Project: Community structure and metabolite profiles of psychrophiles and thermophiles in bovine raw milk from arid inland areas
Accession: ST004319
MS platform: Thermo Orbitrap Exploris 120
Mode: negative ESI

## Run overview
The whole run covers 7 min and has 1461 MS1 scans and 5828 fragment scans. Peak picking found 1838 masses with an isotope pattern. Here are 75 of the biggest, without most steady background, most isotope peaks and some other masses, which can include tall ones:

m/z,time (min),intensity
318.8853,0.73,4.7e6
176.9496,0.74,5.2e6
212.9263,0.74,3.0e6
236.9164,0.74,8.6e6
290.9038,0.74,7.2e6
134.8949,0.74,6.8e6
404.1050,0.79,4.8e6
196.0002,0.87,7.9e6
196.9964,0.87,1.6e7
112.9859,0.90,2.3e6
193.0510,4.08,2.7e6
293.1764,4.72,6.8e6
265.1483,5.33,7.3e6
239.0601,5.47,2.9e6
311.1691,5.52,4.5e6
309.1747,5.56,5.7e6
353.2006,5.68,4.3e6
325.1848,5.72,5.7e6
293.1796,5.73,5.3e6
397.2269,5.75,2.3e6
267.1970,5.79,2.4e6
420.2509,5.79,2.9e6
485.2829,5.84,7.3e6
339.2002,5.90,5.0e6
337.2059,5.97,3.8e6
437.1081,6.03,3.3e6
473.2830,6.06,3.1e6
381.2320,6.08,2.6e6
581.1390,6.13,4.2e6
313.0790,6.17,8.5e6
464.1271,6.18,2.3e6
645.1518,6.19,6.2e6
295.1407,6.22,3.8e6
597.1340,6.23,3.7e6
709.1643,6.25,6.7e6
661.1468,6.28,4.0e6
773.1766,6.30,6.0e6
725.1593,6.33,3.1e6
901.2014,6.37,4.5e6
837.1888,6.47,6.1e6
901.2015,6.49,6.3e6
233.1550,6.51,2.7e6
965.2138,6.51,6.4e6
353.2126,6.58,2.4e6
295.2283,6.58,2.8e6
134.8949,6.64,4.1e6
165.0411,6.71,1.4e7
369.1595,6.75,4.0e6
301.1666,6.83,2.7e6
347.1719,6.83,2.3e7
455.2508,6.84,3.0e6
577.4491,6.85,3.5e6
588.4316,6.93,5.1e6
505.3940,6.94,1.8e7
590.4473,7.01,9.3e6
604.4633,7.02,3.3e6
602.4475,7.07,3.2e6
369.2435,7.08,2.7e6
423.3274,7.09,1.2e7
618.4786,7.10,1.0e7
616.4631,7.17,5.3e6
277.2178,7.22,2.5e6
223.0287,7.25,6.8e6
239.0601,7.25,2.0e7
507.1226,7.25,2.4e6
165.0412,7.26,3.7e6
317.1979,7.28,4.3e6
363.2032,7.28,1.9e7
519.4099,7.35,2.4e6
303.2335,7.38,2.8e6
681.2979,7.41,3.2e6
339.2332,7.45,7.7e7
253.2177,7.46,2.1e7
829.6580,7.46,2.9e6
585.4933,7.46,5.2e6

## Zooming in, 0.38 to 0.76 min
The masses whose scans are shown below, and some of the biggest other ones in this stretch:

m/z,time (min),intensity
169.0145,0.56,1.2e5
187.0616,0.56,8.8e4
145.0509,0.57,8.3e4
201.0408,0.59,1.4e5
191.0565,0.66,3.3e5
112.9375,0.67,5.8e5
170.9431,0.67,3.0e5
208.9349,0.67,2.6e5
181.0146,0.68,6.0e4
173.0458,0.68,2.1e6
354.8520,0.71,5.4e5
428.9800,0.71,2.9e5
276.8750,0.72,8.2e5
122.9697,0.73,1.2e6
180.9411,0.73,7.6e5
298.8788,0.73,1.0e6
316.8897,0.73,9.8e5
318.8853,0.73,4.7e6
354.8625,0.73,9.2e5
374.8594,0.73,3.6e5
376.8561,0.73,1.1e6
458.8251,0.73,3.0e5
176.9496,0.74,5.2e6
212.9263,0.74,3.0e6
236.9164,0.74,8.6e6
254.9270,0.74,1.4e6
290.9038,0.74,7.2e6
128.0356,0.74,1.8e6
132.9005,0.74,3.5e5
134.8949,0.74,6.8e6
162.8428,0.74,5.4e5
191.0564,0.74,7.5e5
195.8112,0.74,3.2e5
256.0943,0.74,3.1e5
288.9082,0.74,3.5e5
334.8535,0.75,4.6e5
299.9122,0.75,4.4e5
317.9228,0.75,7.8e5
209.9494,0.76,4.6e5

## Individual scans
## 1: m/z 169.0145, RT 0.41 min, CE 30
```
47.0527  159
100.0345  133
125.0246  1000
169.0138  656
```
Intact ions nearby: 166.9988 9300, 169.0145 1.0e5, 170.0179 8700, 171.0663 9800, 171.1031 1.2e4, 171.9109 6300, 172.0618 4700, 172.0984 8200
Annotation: C7H5O5-; most likely C7H6O5 as [M-H]-. No structure assigned.
Structure candidates for C7H6O5 [M-H]-, most likely first:
  3,4-dihydroxy-5-oxocyclohexa-1,3-diene-1-carboxylic acid, O=C(O)C1=CC(O)=C(O)C(=O)C1 (0.11)
  Phloroglucinol carboxylic acid, O=C(O)c1c(O)cc(O)cc1O (0.05)
  none of these (0.84)

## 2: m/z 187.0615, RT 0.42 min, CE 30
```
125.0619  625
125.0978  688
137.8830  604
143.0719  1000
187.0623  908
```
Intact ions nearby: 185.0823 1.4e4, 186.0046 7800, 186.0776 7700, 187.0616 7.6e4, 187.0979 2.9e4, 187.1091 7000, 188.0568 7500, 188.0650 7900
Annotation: C8H11O5-; most likely C8H12O5 as [M-H]-. No structure assigned.
Structure candidates for C8H12O5 [M-H]-, most likely first:
  2-[(2S,5R)-5-(carboxymethyl)oxolan-2-yl]acetic acid, O=C(O)CC1CCC(CC(=O)O)O1 (0.25)
  2-Oxosuberate, O=C(O)CCCCCC(=O)C(=O)O (0.11)
  2-[2-(carboxymethyl)oxolan-3-yl]acetic acid, O=C(O)CC1CCOC1CC(=O)O (0.04)
  none of these (0.60)

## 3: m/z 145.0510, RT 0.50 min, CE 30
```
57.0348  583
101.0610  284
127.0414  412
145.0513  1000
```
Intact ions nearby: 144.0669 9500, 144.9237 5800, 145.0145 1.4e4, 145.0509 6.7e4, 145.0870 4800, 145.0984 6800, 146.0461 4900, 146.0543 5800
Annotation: Peaks explained: 127.0414 C6H7O3-, 101.0610 C5H9O2-, 57.0348 C3H5O-. Ion formula C6H9O4-; adduct and structure open.

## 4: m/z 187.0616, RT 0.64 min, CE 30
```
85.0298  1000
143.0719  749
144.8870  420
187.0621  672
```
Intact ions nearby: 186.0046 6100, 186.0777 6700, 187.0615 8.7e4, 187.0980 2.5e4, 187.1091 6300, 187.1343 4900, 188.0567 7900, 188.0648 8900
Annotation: Peaks explained: 143.0719 C7H11O3-, 85.0298 C4H5O2-. C8H11O5-; most likely C8H12O5 as [M-H]-. No structure assigned.

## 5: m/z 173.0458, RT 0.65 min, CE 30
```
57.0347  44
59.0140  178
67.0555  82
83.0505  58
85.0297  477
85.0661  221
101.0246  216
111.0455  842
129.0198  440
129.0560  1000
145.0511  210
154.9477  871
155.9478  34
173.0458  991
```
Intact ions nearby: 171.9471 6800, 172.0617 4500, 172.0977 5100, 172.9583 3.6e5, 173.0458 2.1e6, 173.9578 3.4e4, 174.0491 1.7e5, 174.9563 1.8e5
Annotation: C7H9O5-; most likely C7H10O5 as [M-H]-. No structure assigned.
Structure candidates for C7H10O5 [M-H]-, most likely first:
  2-Oxoheptanedioic acid, O=C(O)CCCCC(=O)C(=O)O (0.30)
  C=C(C(=O)O)C(O)CCC(=O)O (in silico) (0.05)
  2-(2-oxoethyl)pentanedioic acid, O=CCC(CCC(=O)O)C(=O)O (0.04)
  O=C(O)CCC1OC(=O)CC1O (in silico) (0.03)
  none of these (0.58)

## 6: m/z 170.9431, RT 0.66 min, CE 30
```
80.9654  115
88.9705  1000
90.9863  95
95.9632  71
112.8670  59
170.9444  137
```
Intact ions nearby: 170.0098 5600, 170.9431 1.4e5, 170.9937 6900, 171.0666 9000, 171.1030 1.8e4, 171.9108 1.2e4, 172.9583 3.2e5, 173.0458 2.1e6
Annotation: C2H3O5S2-; most likely C2H4O5S2 as [M-H]-. No structure assigned.
Structure candidates for C2H4O5S2 [M-H]-, most likely first:
  2-sulfosulfanylacetic acid, O=C(O)CSS(=O)(=O)O (0.14)
  O=C(S)C(O)S(=O)(=O)O (in silico) (0.13)
  2-sulfanyl-2-sulfoacetic acid, O=C(O)C(S)S(=O)(=O)O (0.07)
  none of these (0.66)

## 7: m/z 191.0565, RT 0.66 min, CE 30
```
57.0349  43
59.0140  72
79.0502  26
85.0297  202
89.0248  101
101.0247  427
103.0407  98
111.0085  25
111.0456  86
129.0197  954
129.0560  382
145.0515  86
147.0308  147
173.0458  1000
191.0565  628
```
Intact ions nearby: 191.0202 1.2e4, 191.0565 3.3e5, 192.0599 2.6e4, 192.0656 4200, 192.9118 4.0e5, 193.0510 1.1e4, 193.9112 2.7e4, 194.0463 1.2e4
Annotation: Ion formula C7H11O6-; adduct and structure open.

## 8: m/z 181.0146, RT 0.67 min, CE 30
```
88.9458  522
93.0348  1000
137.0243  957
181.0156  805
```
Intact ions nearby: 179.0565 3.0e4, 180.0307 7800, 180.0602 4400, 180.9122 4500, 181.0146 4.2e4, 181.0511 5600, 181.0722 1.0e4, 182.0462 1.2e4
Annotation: Fragment formulas: 137.0243 C7H5O3-, 93.0348 C6H5O-. C8H5O5-; most likely C8H6O5 as [M-H]-. No structure assigned.
Structure candidates for C8H6O5 [M-H]-, most likely first:
  2-hydroxyisophthalic acid, O=C(O)c1cccc(C(=O)O)c1O (0.35)
  3-Hydroxyphthalic acid, O=C(O)c1cccc(O)c1C(=O)O (0.14)
  4-Hydroxyisophthalic acid, O=C(O)c1ccc(O)c(C(=O)O)c1 (0.09)
  none of these (0.42)

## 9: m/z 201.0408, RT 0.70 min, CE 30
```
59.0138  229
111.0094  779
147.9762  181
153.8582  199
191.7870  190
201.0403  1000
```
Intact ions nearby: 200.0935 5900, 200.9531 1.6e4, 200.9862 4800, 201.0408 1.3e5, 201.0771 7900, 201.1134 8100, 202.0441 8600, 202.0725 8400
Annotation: Assigned product ions: 111.0094 C5H3O3-, 59.0138 C2H3O2-. Ion formula C8H9O6-; adduct and structure open.
Structure candidates for C8H10O6 [M-H]-, most likely first:
  2-(1,2-dihydroxypropyl)-1,3-dioxepine-4,7-dione, CC(O)C(O)C1OC(=O)C=CC(=O)O1 (0.28)
  [5-(2-hydroxyethyl)-2-oxo-1,3-dioxol-4-yl]methyl acetate, CC(=O)OCc1oc(=O)oc1CCO (0.12)
  2-[2-(2-ethoxy-2-oxoethyl)-3-oxooxiran-2-yl]acetic acid, CCOC(=O)CC1(CC(=O)O)OC1=O (0.08)
  none of these (0.52)

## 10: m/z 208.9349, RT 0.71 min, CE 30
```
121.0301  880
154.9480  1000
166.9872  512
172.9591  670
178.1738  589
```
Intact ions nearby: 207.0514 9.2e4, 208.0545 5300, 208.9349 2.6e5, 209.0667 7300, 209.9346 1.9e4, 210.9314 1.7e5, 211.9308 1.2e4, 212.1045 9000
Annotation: Tentative composition C5H3Cl2N2OS-. Much of the strong signal is not assigned to this ion.

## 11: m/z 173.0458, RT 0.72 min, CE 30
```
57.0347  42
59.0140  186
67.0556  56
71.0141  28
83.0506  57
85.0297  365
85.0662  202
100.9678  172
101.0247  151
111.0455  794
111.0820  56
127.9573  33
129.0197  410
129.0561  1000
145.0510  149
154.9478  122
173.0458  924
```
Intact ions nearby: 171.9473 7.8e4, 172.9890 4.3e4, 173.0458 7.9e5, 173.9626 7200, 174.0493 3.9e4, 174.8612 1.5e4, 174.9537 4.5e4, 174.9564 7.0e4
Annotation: Peaks explained: 129.0561 C6H9O3-, 129.0197 C5H5O4-, 111.0455 C6H7O2-. Ion formula C7H9O5-; adduct and structure open.

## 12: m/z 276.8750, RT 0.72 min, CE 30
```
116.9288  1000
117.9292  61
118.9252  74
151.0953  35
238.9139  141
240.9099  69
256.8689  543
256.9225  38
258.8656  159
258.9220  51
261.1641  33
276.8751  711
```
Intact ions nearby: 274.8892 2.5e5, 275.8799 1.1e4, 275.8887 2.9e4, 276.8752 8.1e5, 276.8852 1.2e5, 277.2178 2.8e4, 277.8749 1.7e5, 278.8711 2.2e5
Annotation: Reads as inorganic or metal-containing ion.

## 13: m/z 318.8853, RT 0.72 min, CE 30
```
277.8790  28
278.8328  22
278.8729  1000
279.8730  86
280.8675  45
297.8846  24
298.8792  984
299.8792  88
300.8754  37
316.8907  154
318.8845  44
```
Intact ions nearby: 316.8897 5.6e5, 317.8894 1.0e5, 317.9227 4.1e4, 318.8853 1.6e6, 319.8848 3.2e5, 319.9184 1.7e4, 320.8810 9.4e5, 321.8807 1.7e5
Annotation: Reads as inorganic or metal-containing ion.

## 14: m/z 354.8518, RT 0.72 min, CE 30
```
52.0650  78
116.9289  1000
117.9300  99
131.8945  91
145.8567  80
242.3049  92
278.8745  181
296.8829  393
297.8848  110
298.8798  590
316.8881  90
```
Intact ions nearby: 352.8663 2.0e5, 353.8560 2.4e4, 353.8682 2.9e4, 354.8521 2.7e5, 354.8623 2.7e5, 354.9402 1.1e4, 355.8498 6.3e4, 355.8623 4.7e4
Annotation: Reads as inorganic or metal-containing ion. The spectrum may be mixed.

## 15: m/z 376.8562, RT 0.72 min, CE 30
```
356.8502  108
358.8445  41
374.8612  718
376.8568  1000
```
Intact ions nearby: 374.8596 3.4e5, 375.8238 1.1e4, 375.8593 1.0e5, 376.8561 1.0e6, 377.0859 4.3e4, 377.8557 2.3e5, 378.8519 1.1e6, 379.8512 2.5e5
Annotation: Reads as inorganic or metal-containing ion.

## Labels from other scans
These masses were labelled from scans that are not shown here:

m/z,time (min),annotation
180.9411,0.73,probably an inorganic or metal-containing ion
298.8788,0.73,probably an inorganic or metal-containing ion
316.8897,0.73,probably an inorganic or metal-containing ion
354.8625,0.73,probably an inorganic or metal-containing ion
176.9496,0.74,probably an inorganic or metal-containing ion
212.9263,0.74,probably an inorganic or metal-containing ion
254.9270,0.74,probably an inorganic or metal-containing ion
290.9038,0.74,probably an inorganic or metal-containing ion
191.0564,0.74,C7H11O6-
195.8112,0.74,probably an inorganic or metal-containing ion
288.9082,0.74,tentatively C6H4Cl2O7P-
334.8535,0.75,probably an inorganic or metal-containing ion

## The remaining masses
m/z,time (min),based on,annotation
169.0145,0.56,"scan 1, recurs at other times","probably C7H6O5 [M-H]- (perhaps background, or a peak's tail)"
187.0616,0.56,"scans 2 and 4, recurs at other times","probably C8H12O5 [M-H]- (perhaps background, or a peak's tail)"
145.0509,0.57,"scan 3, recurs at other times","C6H9O4- (perhaps background, or a peak's tail)"
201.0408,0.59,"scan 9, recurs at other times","C8H9O6- (perhaps background, or a peak's tail)"
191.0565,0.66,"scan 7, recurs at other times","C7H11O6- (perhaps background, or a peak's tail)"
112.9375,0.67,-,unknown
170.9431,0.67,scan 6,probably C2H4O5S2 [M-H]-
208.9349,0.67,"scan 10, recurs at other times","tentatively C5H3Cl2N2OS- (the spectrum may be mixed) (perhaps background, or a peak's tail)"
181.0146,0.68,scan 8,probably C8H6O5 [M-H]-
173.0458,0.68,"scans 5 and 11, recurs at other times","probably C7H10O5 [M-H]- (perhaps background, or a peak's tail)"
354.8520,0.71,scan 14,probably an inorganic or metal-containing ion
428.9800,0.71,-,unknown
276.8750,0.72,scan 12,probably an inorganic or metal-containing ion
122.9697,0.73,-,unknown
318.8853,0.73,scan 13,probably an inorganic or metal-containing ion
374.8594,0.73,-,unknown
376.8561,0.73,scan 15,probably an inorganic or metal-containing ion
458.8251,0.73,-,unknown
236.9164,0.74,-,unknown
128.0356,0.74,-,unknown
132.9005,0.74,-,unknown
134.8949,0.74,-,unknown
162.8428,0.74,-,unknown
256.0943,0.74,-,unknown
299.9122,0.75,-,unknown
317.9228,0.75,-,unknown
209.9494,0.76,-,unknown